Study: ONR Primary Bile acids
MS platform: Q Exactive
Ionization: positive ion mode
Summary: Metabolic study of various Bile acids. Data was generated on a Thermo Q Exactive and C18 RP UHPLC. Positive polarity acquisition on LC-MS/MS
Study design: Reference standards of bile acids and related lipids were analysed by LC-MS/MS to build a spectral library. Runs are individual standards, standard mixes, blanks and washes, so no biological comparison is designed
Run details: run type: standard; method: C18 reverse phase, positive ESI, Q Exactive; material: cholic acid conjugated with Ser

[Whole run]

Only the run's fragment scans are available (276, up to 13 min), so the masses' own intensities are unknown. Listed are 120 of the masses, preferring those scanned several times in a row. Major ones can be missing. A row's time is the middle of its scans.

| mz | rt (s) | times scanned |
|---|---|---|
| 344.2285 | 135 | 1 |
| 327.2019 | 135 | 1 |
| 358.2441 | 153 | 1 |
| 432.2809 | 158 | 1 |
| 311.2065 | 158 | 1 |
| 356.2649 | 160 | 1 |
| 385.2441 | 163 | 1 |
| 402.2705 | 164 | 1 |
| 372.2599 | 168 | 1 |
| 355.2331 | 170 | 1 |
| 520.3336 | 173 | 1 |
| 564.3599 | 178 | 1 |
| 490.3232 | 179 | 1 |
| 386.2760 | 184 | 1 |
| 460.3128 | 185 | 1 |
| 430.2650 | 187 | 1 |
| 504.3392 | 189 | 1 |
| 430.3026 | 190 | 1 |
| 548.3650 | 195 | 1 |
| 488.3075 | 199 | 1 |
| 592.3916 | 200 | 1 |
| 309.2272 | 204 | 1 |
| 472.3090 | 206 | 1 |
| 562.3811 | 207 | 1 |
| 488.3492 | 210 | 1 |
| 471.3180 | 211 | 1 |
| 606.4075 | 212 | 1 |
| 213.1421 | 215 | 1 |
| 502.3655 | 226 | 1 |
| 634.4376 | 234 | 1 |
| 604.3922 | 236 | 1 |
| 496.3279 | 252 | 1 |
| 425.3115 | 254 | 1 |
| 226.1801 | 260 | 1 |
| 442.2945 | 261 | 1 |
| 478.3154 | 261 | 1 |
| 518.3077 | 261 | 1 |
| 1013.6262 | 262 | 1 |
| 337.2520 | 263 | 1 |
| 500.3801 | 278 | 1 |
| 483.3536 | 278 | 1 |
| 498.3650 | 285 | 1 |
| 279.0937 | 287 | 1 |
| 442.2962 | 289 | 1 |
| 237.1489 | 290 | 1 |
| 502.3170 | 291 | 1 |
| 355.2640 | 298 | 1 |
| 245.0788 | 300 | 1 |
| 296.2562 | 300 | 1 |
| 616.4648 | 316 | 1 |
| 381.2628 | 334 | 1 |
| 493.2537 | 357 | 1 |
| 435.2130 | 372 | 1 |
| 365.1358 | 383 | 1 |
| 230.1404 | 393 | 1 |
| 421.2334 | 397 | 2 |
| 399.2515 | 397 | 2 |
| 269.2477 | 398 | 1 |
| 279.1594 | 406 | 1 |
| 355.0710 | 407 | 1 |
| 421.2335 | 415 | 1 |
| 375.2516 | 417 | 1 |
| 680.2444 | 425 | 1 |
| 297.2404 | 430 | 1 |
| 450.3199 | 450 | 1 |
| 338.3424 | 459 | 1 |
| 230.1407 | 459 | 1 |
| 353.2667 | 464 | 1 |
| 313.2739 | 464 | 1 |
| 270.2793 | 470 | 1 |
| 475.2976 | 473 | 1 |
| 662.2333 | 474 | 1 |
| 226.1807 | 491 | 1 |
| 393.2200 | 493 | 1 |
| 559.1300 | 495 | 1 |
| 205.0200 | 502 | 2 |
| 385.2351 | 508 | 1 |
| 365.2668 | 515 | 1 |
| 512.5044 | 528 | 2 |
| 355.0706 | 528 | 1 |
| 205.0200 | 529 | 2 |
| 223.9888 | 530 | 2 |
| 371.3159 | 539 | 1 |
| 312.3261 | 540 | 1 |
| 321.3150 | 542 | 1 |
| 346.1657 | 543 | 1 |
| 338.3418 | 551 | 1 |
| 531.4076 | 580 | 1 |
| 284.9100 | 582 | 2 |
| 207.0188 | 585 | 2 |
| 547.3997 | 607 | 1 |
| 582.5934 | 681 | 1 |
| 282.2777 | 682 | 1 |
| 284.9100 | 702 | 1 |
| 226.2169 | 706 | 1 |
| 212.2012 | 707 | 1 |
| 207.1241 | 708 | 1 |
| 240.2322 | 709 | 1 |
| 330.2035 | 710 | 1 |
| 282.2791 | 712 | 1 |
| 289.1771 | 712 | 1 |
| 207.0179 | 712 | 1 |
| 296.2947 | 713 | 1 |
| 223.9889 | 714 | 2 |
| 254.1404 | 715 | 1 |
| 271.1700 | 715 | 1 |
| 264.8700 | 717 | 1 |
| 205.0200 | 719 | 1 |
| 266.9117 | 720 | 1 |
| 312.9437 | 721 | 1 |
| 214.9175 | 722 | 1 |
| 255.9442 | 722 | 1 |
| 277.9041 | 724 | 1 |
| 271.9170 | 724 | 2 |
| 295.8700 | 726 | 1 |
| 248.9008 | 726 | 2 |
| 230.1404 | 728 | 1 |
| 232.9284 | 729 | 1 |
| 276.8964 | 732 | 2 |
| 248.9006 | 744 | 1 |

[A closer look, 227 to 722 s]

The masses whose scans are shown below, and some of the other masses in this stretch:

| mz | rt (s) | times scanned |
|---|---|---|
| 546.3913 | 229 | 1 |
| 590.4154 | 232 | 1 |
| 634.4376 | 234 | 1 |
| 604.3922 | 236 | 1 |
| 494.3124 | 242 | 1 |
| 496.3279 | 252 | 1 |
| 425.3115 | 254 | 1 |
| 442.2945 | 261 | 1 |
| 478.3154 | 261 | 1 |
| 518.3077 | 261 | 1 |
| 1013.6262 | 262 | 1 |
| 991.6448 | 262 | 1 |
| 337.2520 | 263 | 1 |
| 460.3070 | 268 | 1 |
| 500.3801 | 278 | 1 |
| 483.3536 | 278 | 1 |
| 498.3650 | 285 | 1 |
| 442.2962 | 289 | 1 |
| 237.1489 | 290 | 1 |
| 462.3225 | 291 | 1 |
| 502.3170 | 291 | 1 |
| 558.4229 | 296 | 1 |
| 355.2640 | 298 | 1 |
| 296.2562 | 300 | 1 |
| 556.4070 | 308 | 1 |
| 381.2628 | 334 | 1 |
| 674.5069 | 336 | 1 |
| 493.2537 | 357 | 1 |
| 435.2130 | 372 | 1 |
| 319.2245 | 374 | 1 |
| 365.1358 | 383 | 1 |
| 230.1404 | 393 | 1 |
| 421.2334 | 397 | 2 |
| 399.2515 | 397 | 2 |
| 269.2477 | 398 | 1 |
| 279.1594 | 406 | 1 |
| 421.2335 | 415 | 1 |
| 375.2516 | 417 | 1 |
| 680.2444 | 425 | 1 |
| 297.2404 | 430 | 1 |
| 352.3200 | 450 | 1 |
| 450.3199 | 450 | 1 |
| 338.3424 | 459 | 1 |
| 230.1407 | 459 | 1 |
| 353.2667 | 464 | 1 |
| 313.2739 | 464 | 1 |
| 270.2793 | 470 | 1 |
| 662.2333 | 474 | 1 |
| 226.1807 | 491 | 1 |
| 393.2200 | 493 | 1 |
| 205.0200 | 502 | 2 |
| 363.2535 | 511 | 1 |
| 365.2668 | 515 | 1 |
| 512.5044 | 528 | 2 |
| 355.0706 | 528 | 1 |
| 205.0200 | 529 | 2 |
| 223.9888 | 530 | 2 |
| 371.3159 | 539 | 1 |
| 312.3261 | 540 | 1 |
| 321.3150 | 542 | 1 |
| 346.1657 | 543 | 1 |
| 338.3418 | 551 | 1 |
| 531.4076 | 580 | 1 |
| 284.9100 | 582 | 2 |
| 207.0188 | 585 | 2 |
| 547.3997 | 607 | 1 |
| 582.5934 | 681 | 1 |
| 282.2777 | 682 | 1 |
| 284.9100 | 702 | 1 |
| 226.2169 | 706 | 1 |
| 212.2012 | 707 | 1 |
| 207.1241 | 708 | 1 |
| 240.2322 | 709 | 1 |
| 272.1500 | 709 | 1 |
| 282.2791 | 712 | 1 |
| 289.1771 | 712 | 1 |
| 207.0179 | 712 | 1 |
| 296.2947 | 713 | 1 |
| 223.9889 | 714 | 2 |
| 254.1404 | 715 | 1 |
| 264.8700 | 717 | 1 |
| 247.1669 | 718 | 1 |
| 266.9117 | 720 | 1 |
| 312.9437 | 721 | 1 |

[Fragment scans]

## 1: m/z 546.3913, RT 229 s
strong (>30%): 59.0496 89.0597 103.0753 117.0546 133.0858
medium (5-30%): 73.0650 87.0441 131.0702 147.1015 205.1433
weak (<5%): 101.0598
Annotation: By mass alone: 147.1015 C7H15O3+, 133.0858 C6H13O3+, 131.0702 C6H11O3+, 117.0546 C5H9O3+, 103.0753 C5H11O2+, 89.0597 C4H9O2+, 87.0441 C4H7O2+, 73.0650 C4H9O+, 59.0496 C3H7O+. Often a marker: 133.0858 (polyethylene glycol unit), 89.0597 (polyethylene glycol unit); isomers are possible. Candidate ion formulas, none certain: C27H58NNaO6P+ 0.09. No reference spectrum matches.

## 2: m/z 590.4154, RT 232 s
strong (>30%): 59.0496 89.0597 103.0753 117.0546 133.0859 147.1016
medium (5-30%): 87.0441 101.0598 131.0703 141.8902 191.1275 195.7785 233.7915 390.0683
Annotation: By mass alone: 147.1016 C7H15O3+, 133.0859 C6H13O3+, 131.0703 C6H11O3+, 117.0546 C5H9O3+, 103.0753 C5H11O2+, 101.0598 C5H9O2+, 89.0597 C4H9O2+, 87.0441 C4H7O2+, 59.0496 C3H7O+. Often a marker: 133.0859 (polyethylene glycol unit), 89.0597 (polyethylene glycol unit); isomers are possible. No formula scored well. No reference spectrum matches.

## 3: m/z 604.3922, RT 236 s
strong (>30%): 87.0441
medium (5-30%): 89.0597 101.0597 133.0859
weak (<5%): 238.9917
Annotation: By mass alone: 133.0859 C6H13O3+, 101.0597 C5H9O2+, 89.0597 C4H9O2+, 87.0441 C4H7O2+. No formula scored well. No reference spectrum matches.

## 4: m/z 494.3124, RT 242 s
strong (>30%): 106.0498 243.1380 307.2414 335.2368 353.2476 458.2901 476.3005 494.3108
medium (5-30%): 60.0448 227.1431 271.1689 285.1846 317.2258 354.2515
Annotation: C27H44NO7+; most likely C27H43NO7 as [M+H]+. No structure assigned. Confidence 0.81.
Fragment ions:
  m/z 60.0448 C2H6NO+
  m/z 106.0498 C3H8NO3+
  m/z 227.1431 C16H19O+
  m/z 243.1380 C16H19O2+
  m/z 271.1689 C18H23O2+
  m/z 285.1846 C19H25O2+
  m/z 317.2258 C24H29+
  m/z 335.2368 C24H31O+
  m/z 353.2476 C24H33O2+
  m/z 458.2901 C27H40NO5+
  m/z 476.3005 C27H42NO6+
  m/z 494.3108 precursor
Chance of each structure for C27H43NO7 [M+H]+:
  CC(CCC(=O)NC(CO)C(=O)O)C1CCC2C3C(O)CC4CC(O)CCC4(C)C3CC(=O)C12C (in silico) 0.11
  not listed 0.89

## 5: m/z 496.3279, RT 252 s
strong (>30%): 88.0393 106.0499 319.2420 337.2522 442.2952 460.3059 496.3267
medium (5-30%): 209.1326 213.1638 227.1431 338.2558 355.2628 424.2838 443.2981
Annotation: Formula C27H45NO7, ion [M+H]+. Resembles Ser-CA (CC(CCC(=O)NC(CO)C(=O)O)C1CCC2C3C(O)CC4CC(O)CCC4(C)C3CC(O)C12C) but not peak for peak; possibly an isomer.
Fragment ions:
  m/z 88.0393 C3H6NO2+
  m/z 106.0499 C3H8NO3+
  m/z 209.1326 C16H17+
  m/z 213.1638 C16H21+
  m/z 227.1431 C16H19O+
  m/z 319.2420 C24H31+
  m/z 337.2522 C24H33O+
  m/z 442.2952 C27H40NO4+
  m/z 460.3059 C27H42NO5+
  m/z 496.3267 precursor

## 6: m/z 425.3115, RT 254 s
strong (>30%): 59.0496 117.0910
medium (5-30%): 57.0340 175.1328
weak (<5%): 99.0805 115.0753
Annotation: C21H44O8, seen as [M+H]+. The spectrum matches PPG (7), CC(O)COC(C)COC(C)COC(C)COC(C)COC(C)COC(C)CO (MSI level 2).
Fragment ions:
  m/z 57.0340 C3H5O+
  m/z 59.0496 C3H7O+
  m/z 99.0805 C6H11O+
  m/z 115.0753 C6H11O2+
  m/z 117.0910 C6H13O2+
  m/z 175.1328 C9H19O3+

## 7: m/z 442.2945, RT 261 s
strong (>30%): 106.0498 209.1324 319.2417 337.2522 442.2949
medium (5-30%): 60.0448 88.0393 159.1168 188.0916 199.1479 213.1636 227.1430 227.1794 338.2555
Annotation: C27H40NO4+; most likely C27H43NO6 as [M+H-2H2O]+. No structure assigned. Confidence 0.87. Likely class: Steroids and steroid derivatives.
Fragment ions:
  m/z 60.0448 C2H6NO+
  m/z 88.0393 C3H6NO2+
  m/z 106.0498 C3H8NO3+
  m/z 159.1168 C12H15+
  m/z 188.0916 C8H14NO4+
  m/z 199.1479 C15H19+
  m/z 209.1324 C16H17+
  m/z 213.1636 C16H21+
  m/z 227.1430 C16H19O+
  m/z 227.1794 C17H23+
  m/z 319.2417 C24H31+
  m/z 337.2522 C24H33O+
  m/z 442.2949 precursor
Chance of each structure for C27H43NO6 [M+H-2H2O]+:
  CC(CCC(=O)NC(CO)C(=O)O)C1CCC2=C3CCC4CC(O)CCC4(C)C3CC(O)C21C (in silico) 0.15
  not listed 0.85

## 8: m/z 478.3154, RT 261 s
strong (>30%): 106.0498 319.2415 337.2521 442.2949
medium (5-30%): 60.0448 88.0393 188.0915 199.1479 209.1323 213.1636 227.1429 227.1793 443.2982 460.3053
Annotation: Comes out with scan 7, and the two masses fit one molecule, C27H43NO6, as [M+H-2H2O]+ there and [M+H]+ here. So this ion is probably C27H44NO6+.
Fragment ions:
  m/z 60.0448 C2H6NO+
  m/z 88.0393 C3H6NO2+
  m/z 106.0498 C3H8NO3+
  m/z 188.0915 C8H14NO4+
  m/z 199.1479 C15H19+
  m/z 209.1323 C16H17+
  m/z 213.1636 C16H21+
  m/z 227.1429 C16H19O+
  m/z 227.1793 C17H23+
  m/z 319.2415 C24H31+
  m/z 337.2521 C24H33O+
  m/z 442.2949 C27H40NO4+
  m/z 460.3053 C27H42NO5+

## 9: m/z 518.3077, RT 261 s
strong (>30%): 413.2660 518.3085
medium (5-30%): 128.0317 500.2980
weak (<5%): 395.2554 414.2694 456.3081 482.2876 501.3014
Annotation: Neutral formula C27H45NO7 ([M+Na]+); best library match Ser-CA, SMILES CC(CCC(=O)NC(CO)C(=O)O)C1CCC2C3C(O)CC4CC(O)CCC4(C)C3CC(O)C12C. The isomer Ser-aMCA (CC(CCC(=O)NC(CO)C(=O)O)C1CCC2C3C(O)C(O)C4CC(O)CCC4(C)C3CCC12C) fits about as well.
Fragment ions:
  m/z 128.0317 C3H7NNaO3+
  m/z 395.2554 C24H36NaO3+
  m/z 413.2660 C24H38NaO4+
  m/z 456.3081 C26H43NNaO4+
  m/z 500.2980 C27H43NNaO6+
  m/z 518.3085 precursor

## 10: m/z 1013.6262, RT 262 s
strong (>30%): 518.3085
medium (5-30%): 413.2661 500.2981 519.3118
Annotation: Comes out with scan 9, and together they fit one molecule, C27H45NO7, as [M+Na]+ there and [2M+Na]+ here. That would make the ion C54H90N2NaO14+.
Fragment ions:
  m/z 500.2981 C27H43NNaO6+
  m/z 518.3085 C27H45NNaO7+

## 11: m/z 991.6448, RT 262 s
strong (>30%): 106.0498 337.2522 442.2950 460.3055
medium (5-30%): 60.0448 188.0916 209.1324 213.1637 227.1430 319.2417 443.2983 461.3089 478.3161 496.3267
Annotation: Composition C54H91N2O14+; not identified further. Confidence 0.95. Likely class: Steroids and steroid derivatives.
Fragment ions:
  m/z 60.0448 C2H6NO+
  m/z 106.0498 C3H8NO3+
  m/z 188.0916 C8H14NO4+
  m/z 209.1324 C16H17+
  m/z 213.1637 C16H21+
  m/z 227.1430 C16H19O+
  m/z 319.2417 C24H31+
  m/z 337.2522 C24H33O+
  m/z 442.2950 C27H40NO4+
  m/z 460.3055 C27H42NO5+
  m/z 478.3161 C27H44NO6+
  m/z 496.3267 C27H46NO7+

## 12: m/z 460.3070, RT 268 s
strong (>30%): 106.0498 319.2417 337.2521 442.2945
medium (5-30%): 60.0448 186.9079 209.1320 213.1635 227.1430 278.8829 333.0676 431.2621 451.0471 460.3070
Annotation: C27H42NO5+; most likely C27H41NO5 as [M+H]+. No structure assigned. Confidence 0.76.
Fragment ions:
  m/z 60.0448 C2H6NO+
  m/z 106.0498 C3H8NO3+
  m/z 209.1320 C16H17+
  m/z 213.1635 C16H21+
  m/z 227.1430 C16H19O+
  m/z 319.2417 C24H31+
  m/z 337.2521 C24H33O+
  m/z 442.2945 C27H40NO4+
  m/z 460.3070 precursor

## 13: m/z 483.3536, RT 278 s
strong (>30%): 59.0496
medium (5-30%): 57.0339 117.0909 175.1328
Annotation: Neutral formula C24H50O9 ([M+H]+); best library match PPG (8), SMILES CC(O)COC(C)COC(C)COC(C)COC(C)COC(C)COC(C)COC(C)CO.
Fragment ions:
  m/z 57.0339 C3H5O+
  m/z 59.0496 C3H7O+
  m/z 117.0909 C6H13O2+
  m/z 175.1328 C9H19O3+

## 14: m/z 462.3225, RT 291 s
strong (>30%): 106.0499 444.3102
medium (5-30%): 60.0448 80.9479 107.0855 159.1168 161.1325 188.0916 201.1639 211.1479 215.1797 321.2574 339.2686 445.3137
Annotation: Composition C27H44NO5+; not identified further. Confidence 1.00. Likely class: Steroids and steroid derivatives.
Fragment ions:
  m/z 60.0448 C2H6NO+
  m/z 106.0499 C3H8NO3+
  m/z 107.0855 C8H11+
  m/z 159.1168 C12H15+
  m/z 161.1325 C12H17+
  m/z 188.0916 C8H14NO4+
  m/z 201.1639 C15H21+
  m/z 211.1479 C16H19+
  m/z 215.1797 C16H23+
  m/z 321.2574 C24H33+
  m/z 339.2686 C24H35O+
  m/z 444.3102 C27H42NO4+

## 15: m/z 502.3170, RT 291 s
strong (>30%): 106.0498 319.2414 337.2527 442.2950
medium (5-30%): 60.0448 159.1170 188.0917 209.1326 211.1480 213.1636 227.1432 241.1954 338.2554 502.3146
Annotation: C29H44NO6+; most likely C29H47NO8 as [M+H-2H2O]+. No structure assigned. Confidence 0.93.
Fragment ions:
  m/z 60.0448 C2H6NO+
  m/z 106.0498 C3H8NO3+
  m/z 159.1170 C12H15+
  m/z 188.0917 C8H14NO4+
  m/z 209.1326 C16H17+
  m/z 211.1480 C16H19+
  m/z 213.1636 C16H21+
  m/z 227.1432 C16H19O+
  m/z 241.1954 C18H25+
  m/z 319.2414 C24H31+
  m/z 337.2527 C24H33O+
  m/z 442.2950 C27H40NO4+
  m/z 502.3146 precursor
Chance of each structure for C29H47NO8 [M+H-2H2O]+:
  CC(=O)OC1CCC2(C)C(C1)CC(O)C1C2CC(O)C2(C)C(C(C)CCC(=O)NC(CO)C(=O)O)CCC12 (in silico) 0.14
  CC(=O)OC1CC2CC(O)CCC2(C)C2CC(O)C3(C)C(C(C)CCC(=O)NC(CO)C(=O)O)CCC3C12 (in silico) 0.07
  CC(=O)OC1CC2C(C(O)CC3CC(O)CCC32C)C2CCC(C(C)CCC(=O)NC(CO)C(=O)O)C12C (in silico) 0.03
  not listed 0.76

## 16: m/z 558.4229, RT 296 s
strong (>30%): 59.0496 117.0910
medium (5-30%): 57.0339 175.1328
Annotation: C27H56O10, seen as [M+NH4]+; assigned to PPG (9), CC(O)COC(C)COC(C)COC(C)COC(C)COC(C)COC(C)COC(C)COC(C)CO. Confidence 0.95.
Fragment ions:
  m/z 57.0339 C3H5O+
  m/z 59.0496 C3H7O+
  m/z 117.0910 C6H13O2+
  m/z 175.1328 C9H19O3+
Chance of each structure for C27H56O10 [M+NH4]+:
  PPG (9), CC(O)COC(C)COC(C)COC(C)COC(C)COC(C)COC(C)COC(C)COC(C)CO 0.95
  not listed 0.05

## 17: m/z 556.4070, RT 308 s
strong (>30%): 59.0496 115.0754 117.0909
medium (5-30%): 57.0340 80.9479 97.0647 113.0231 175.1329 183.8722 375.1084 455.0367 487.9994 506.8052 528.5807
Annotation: C27H58NO10+; most likely C27H54O10 as [M+NH4]+. No structure assigned. Confidence 0.92. Likely class: Organooxygen compounds.
Fragment ions:
  m/z 57.0340 C3H5O+
  m/z 59.0496 C3H7O+
  m/z 97.0647 C6H9O+
  m/z 113.0231 C5H5O3+
  m/z 115.0754 C6H11O2+
  m/z 117.0909 C6H13O2+
  m/z 175.1329 C9H19O3+
Chance of each structure for C27H54O10 [M+NH4]+:
  CC(O)COC(C)COC(C)COC(C)COC(C)COC(C)COC(C)COC(C)COCC1CO1 (in silico) 0.11
  CC(CO)OCC(C)OCC(C)OCC(C)OCC(C)OCC(C)OCC(C)OCC(C)OCC1CO1 (in silico) 0.03
  not listed 0.86

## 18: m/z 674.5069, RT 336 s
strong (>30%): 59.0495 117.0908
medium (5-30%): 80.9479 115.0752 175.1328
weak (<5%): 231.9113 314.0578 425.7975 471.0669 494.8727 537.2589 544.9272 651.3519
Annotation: By mass alone: 117.0908 C6H13O2+, 115.0752 C6H11O2+, 59.0495 C3H7O+. No formula scored well. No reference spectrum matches.

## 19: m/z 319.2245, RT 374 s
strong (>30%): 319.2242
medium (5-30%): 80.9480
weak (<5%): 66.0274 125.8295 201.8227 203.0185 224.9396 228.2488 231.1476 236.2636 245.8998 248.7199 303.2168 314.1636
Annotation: Ion formula probably C18H32NaO3+. Another ion of the same compound would help confirm this.

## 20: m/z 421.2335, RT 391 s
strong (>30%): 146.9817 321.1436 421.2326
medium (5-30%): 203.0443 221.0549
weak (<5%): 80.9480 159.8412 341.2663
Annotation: C18H39NaO7P+; most likely C18H39O7P as [M+Na]+. No structure assigned. Confidence 0.98. Likely class: Organic phosphoric acids and derivatives.
Fragment ions:
  m/z 146.9817 C2H5NaO4P+
  m/z 203.0443 C6H13NaO4P+
  m/z 221.0549 C6H15NaO5P+
  m/z 321.1436 C12H27NaO6P+
  m/z 341.2663 C18H38NaO4+
  m/z 421.2326 precursor
Chance of each structure for C18H39O7P [M+Na]+:
  Tri(butoxyethyl)phosphate, CCCCOCCOP(=O)(OCCOCCCC)OCCOCCCC 0.17
  not listed 0.83

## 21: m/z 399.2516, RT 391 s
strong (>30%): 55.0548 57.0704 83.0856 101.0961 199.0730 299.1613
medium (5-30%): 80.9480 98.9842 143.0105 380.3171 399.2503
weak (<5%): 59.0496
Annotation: Appears at about the same time as scan 20, and together they fit one molecule, C18H39O7P, as [M+Na]+ there and [M+H]+ here. C18H39O7P, seen as [M+H]+; assigned to Tri(butoxyethyl)phosphate, CCCCOCCOP(=O)(OCCOCCCC)OCCOCCCC. Confidence 0.96. Likely class: Organic phosphoric acids and derivatives.
Fragment ions:
  m/z 55.0548 C4H7+
  m/z 57.0704 C4H9+ (piece *CCCC)
  m/z 59.0496 C3H7O+
  m/z 83.0856 C6H11+
  m/z 98.9842 H4O4P+
  m/z 101.0961 C6H13O+ (piece *CCOCCCC)
  m/z 143.0105 C2H8O5P+
  m/z 199.0730 C6H16O5P+
  m/z 299.1613 C12H28O6P+ (piece *OP(=O)(OCCOCCCC)OCCOCCCC)
  m/z 399.2503 precursor
Chance of each structure for C18H39O7P [M+H]+:
  Tri(butoxyethyl)phosphate, CCCCOCCOP(=O)(OCCOCCCC)OCCOCCCC 0.96
  not listed 0.04

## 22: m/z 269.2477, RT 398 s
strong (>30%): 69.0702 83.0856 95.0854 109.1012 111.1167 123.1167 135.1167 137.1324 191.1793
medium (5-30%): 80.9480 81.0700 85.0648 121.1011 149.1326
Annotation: C17H33O2+; most likely C17H32O2 as [M+H]+. No structure assigned. Confidence 0.85.
Fragment ions:
  m/z 69.0702 C5H9+
  m/z 81.0700 C6H9+
  m/z 83.0856 C6H11+
  m/z 85.0648 C5H9O+
  m/z 95.0854 C7H11+
  m/z 109.1012 C8H13+
  m/z 111.1167 C8H15+
  m/z 121.1011 C9H13+
  m/z 123.1167 C9H15+
  m/z 135.1167 C10H15+
  m/z 137.1324 C10H17+
  m/z 191.1793 C14H23+
Chance of each structure for C17H32O2 [M+H]+:
  CC(O)CC1C(C)(O)CCC2C(C)(C)CCCC21C 0.16
  not listed 0.84

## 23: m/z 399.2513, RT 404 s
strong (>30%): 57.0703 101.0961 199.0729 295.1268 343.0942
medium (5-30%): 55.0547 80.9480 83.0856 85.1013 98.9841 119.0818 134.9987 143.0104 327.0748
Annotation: This mass peaks at the same time as that of scan 20, and together they fit one molecule, C18H39O7P, as [M+Na]+ there and [M+H]+ here. That would make the ion C18H40O7P+.
Fragment ions:
  m/z 55.0547 C4H7+
  m/z 57.0703 C4H9+
  m/z 83.0856 C6H11+
  m/z 85.1013 C6H13+
  m/z 98.9841 H4O4P+
  m/z 101.0961 C6H13O+
  m/z 143.0104 C2H8O5P+
  m/z 199.0729 C6H16O5P+

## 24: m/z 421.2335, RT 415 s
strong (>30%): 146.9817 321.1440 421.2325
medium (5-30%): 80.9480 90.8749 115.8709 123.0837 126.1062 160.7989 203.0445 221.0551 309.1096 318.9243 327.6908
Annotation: Tri(butoxyethyl)phosphate, CCCCOCCOP(=O)(OCCOCCCC)OCCOCCCC or a close isomer (C18H39O7P, [M+Na]+). Confidence 0.96. Likely class: Organic phosphoric acids and derivatives.
Fragment ions:
  m/z 146.9817 C2H5NaO4P+
  m/z 203.0445 C6H13NaO4P+
  m/z 221.0551 C6H15NaO5P+
  m/z 321.1440 C12H27NaO6P+
  m/z 421.2325 precursor
Chance of each structure for C18H39O7P [M+Na]+:
  Tri(butoxyethyl)phosphate, CCCCOCCOP(=O)(OCCOCCCC)OCCOCCCC 0.39
  not listed 0.61

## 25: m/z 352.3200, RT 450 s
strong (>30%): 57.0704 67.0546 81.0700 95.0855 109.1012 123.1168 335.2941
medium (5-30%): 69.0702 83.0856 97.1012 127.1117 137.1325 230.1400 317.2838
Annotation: C22H42NO2+; most likely C22H38O2 as [M+NH4]+. No structure assigned. Confidence 0.90. Likely class: Fatty Acyls.
Fragment ions:
  m/z 57.0704 C4H9+
  m/z 67.0546 C5H7+
  m/z 69.0702 C5H9+
  m/z 81.0700 C6H9+
  m/z 83.0856 C6H11+
  m/z 95.0855 C7H11+
  m/z 97.1012 C7H13+
  m/z 109.1012 C8H13+
  m/z 123.1168 C9H15+
  m/z 127.1117 C8H15O+
  m/z 137.1325 C10H17+
  m/z 317.2838 C22H37O+
  m/z 335.2941 C22H39O2+

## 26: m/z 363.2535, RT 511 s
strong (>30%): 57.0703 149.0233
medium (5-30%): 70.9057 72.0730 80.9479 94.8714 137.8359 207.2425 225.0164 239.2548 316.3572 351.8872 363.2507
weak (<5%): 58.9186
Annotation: Composition C22H35O4+; not identified further. Confidence 0.96.
Fragment ions:
  m/z 57.0703 C4H9+
  m/z 149.0233 C8H5O3+
  m/z 363.2507 precursor
Chance of each structure for C22H34O4 [M+H]+:
  Diisoheptyl phthalate, CC(C)CCCCOC(=O)c1ccccc1C(=O)OCCCCC(C)C 0.19
  Diheptyl phthalate, CCCCCCCOC(=O)c1ccccc1C(=O)OCCCCCCC 0.12
  not listed 0.69

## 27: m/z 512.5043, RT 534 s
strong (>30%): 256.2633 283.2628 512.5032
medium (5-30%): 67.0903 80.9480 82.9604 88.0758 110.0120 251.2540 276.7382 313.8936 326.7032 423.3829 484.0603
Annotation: By mass alone: 88.0758 C4H10NO+. Candidate ion formulas, none certain: C32H66NO3+ 0.30. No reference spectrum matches.

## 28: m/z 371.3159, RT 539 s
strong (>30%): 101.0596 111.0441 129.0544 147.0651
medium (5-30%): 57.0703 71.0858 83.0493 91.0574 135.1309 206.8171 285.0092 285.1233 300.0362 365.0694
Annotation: [M+H]+ of C22H42O4, probably Di(2-ethylhexyl) adipate, CCCCC(CC)COC(=O)CCCCC(=O)OCC(CC)CCCC. Confidence 0.85.
Fragment ions:
  m/z 57.0703 C4H9+ (piece *CCCC)
  m/z 71.0858 C5H11+
  m/z 83.0493 C5H7O+
  m/z 101.0596 C5H9O2+
  m/z 111.0441 C6H7O2+
  m/z 129.0544 C6H9O3+
  m/z 147.0651 C6H11O4+
Chance of each structure for C22H42O4 [M+H]+:
  Di(2-ethylhexyl) adipate, CCCCC(CC)COC(=O)CCCCC(=O)OCC(CC)CCCC 0.85
  not listed 0.15

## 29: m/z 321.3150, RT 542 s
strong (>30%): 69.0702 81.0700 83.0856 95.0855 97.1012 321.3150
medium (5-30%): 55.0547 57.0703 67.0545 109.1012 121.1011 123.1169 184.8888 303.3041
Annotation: Composition C22H41O+; not identified further. Confidence 1.00.
Fragment ions:
  m/z 55.0547 C4H7+
  m/z 57.0703 C4H9+
  m/z 67.0545 C5H7+
  m/z 69.0702 C5H9+
  m/z 81.0700 C6H9+
  m/z 83.0856 C6H11+
  m/z 95.0855 C7H11+
  m/z 97.1012 C7H13+
  m/z 109.1012 C8H13+
  m/z 121.1011 C9H13+
  m/z 123.1169 C9H15+
  m/z 303.3041 C22H39+
  m/z 321.3150 precursor

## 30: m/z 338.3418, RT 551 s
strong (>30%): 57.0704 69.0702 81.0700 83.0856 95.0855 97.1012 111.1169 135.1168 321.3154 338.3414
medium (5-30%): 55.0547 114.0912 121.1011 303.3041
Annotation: Tentative: FA 22:1 amide (C22H43NO, [M+H]+).
Fragment ions:
  m/z 55.0547 C4H7+
  m/z 57.0704 C4H9+
  m/z 69.0702 C5H9+
  m/z 81.0700 C6H9+
  m/z 83.0856 C6H11+
  m/z 95.0855 C7H11+
  m/z 97.1012 C7H13+
  m/z 111.1169 C8H15+
  m/z 114.0912 C6H12NO+
  m/z 121.1011 C9H13+
  m/z 135.1168 C10H15+
  m/z 303.3041 C22H39+
  m/z 321.3154 C22H41O+
  m/z 338.3414 precursor

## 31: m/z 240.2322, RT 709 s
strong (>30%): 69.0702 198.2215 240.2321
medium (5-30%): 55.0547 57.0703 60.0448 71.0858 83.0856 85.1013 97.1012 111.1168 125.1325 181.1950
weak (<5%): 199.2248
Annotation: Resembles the [M+H-H2O]+ spectrum of N-(10-hydroxy-10-methylundecyl)acetamide (CC(=O)NCCCCCCCCCC(C)(C)O, m/z 226.2165); the precursor differs by +CH2. That gives C15H30NO+. Most simply one more CH2 (methylated form or homolog), position undetermined. Treat the relationship as a lead only.
Fragment ions:
  m/z 55.0547 C4H7+
  m/z 57.0703 C4H9+
  m/z 60.0448 C2H6NO+
  m/z 69.0702 C5H9+
  m/z 71.0858 C5H11+
  m/z 83.0856 C6H11+
  m/z 85.1013 C6H13+
  m/z 97.1012 C7H13+
  m/z 111.1168 C8H15+
  m/z 125.1325 C9H17+
  m/z 198.2215 C13H28N+
  m/z 240.2321 precursor

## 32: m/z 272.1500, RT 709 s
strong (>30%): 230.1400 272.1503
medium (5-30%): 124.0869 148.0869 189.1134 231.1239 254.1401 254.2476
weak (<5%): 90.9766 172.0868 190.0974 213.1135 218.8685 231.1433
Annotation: Ion formula probably C13H22NO5+. This spectrum alone may not be enough to confirm it.

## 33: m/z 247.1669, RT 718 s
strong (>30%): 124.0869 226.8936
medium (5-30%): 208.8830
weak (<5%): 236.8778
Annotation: Composition C12H19N6+; not identified further. Another ion of the same compound would help confirm this. Confidence 0.91.
Fragment ions:
  m/z 124.0869 C6H10N3+

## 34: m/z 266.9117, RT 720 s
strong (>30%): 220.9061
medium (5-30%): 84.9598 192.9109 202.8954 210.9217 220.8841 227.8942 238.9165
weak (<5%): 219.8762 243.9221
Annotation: Ion formula probably C4H5BrNaO7+. A better scan would help confirm this. Confidence 0.78.
Fragment ions:
  m/z 192.9109 C2H3BrNaO4+
  m/z 202.8954 C3HBrNaO4+
  m/z 210.9217 C2H5BrNaO5+
  m/z 220.9061 C3H3BrNaO5+
  m/z 238.9165 C3H5BrNaO6+

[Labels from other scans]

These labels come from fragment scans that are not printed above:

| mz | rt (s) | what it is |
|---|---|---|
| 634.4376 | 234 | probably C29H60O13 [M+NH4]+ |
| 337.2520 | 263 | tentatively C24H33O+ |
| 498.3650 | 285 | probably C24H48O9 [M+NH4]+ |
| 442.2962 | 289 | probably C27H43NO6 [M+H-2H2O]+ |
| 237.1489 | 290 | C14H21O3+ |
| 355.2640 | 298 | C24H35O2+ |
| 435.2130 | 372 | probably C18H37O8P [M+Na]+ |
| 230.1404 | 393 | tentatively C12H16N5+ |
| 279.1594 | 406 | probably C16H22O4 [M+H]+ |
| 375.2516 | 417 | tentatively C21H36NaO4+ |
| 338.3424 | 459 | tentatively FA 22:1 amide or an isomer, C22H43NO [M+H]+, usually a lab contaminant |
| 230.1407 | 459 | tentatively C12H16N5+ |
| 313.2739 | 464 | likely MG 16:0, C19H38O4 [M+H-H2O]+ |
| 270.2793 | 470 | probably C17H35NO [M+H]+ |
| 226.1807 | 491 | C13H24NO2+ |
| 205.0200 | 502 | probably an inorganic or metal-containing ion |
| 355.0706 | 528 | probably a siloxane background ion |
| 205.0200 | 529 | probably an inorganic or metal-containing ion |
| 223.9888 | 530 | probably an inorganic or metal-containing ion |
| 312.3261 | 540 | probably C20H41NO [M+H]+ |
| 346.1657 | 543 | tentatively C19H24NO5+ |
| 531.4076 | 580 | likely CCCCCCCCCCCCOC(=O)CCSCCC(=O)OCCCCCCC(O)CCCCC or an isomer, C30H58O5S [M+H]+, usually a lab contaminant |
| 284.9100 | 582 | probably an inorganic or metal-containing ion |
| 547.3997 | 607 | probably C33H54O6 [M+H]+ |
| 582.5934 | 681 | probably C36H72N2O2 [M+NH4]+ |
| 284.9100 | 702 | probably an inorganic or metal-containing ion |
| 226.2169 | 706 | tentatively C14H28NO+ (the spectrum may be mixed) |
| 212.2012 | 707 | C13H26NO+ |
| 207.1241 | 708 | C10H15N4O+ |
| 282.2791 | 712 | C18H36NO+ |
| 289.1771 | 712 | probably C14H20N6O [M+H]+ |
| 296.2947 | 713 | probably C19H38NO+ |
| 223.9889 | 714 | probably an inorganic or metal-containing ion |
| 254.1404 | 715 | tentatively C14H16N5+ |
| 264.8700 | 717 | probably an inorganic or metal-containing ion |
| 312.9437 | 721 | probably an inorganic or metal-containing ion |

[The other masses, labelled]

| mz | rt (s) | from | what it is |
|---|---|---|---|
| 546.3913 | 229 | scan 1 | no label |
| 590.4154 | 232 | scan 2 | no label |
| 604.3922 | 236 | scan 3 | no label |
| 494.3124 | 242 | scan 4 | probably C27H43NO7 [M+H]+ |
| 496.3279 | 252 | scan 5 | tentatively Ser-CA or an isomer, C27H45NO7 [M+H]+ |
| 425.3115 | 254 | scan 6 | putatively PPG (7), C21H44O8 [M+H]+, usually a lab contaminant |
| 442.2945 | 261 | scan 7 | probably C27H43NO6 [M+H-2H2O]+ |
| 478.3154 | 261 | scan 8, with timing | probably [M+H]+ of the molecule that gives 442.2945 (C27H43NO6) |
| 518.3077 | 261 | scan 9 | putatively Ser-CA or an isomer, C27H45NO7 [M+Na]+ |
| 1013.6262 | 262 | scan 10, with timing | probably [2M+Na]+ of the molecule that gives 518.3077 (putatively Ser-CA or an isomer) |
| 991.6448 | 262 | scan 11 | C54H91N2O14+ |
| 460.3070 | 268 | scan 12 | probably C27H41NO5 [M+H]+ |
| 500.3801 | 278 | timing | probably [M+NH4]+ of the molecule that gives 483.3536 (putatively PPG (8)), usually a lab contaminant |
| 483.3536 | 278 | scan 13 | putatively PPG (8), C24H50O9 [M+H]+, usually a lab contaminant |
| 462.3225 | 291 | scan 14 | C27H44NO5+ |
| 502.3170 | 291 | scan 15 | probably C29H47NO8 [M+H-2H2O]+ |
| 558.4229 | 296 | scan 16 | PPG (9), C27H56O10 [M+NH4]+, usually a lab contaminant |
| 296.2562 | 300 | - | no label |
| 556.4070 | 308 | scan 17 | probably C27H54O10 [M+NH4]+ |
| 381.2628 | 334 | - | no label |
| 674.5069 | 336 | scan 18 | no label |
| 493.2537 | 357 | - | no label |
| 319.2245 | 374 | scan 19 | tentatively C18H32NaO3+ |
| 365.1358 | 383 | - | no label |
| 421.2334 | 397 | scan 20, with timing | probably [M+Na]+ of the molecule that gives 399.2515 (Tri(butoxyethyl)phosphate), usually a lab contaminant |
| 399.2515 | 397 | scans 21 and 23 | Tri(butoxyethyl)phosphate, C18H39O7P [M+H]+, usually a lab contaminant |
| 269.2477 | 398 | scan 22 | probably C17H32O2 [M+H]+ |
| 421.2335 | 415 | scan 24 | Tri(butoxyethyl)phosphate or an isomer, C18H39O7P [M+Na]+, usually a lab contaminant |
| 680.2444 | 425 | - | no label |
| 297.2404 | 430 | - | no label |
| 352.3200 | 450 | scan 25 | probably C22H38O2 [M+NH4]+ |
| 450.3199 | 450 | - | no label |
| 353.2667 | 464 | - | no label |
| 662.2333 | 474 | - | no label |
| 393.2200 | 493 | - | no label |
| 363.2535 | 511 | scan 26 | C22H35O4+ |
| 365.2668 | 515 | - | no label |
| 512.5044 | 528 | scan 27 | no label |
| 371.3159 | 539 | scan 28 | likely Di(2-ethylhexyl) adipate, C22H42O4 [M+H]+, usually a lab contaminant |
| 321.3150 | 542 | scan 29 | C22H41O+ |
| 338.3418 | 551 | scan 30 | tentatively FA 22:1 amide or an isomer, C22H43NO [M+H]+, usually a lab contaminant |
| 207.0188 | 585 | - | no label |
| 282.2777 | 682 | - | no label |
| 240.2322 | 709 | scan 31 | C15H30NO+ |
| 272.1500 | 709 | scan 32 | tentatively C13H22NO5+ |
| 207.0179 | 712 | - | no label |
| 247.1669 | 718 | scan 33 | probably C12H19N6+ |
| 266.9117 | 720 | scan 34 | tentatively C4H5BrNaO7+ |

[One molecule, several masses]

- At 261 s, 2 masses probably come from one molecule, C27H43NO6: 442.2945 [M+H-2H2O]+ and 478.3154 [M+H]+.
- At 261 s, 2 masses probably come from one molecule, putatively Ser-CA or an isomer (C27H45NO7): 518.3077 [M+Na]+ and 1013.6262 [2M+Na]+.
- At 278 s, 2 masses probably come from one molecule, putatively PPG (8) (C24H50O9), usually a lab contaminant: 483.3536 [M+H]+ and 500.3801 [M+NH4]+.
- At 397 s, 2 masses probably come from one molecule, Tri(butoxyethyl)phosphate (C18H39O7P), usually a lab contaminant: 399.2515 [M+H]+ and 421.2334 [M+Na]+.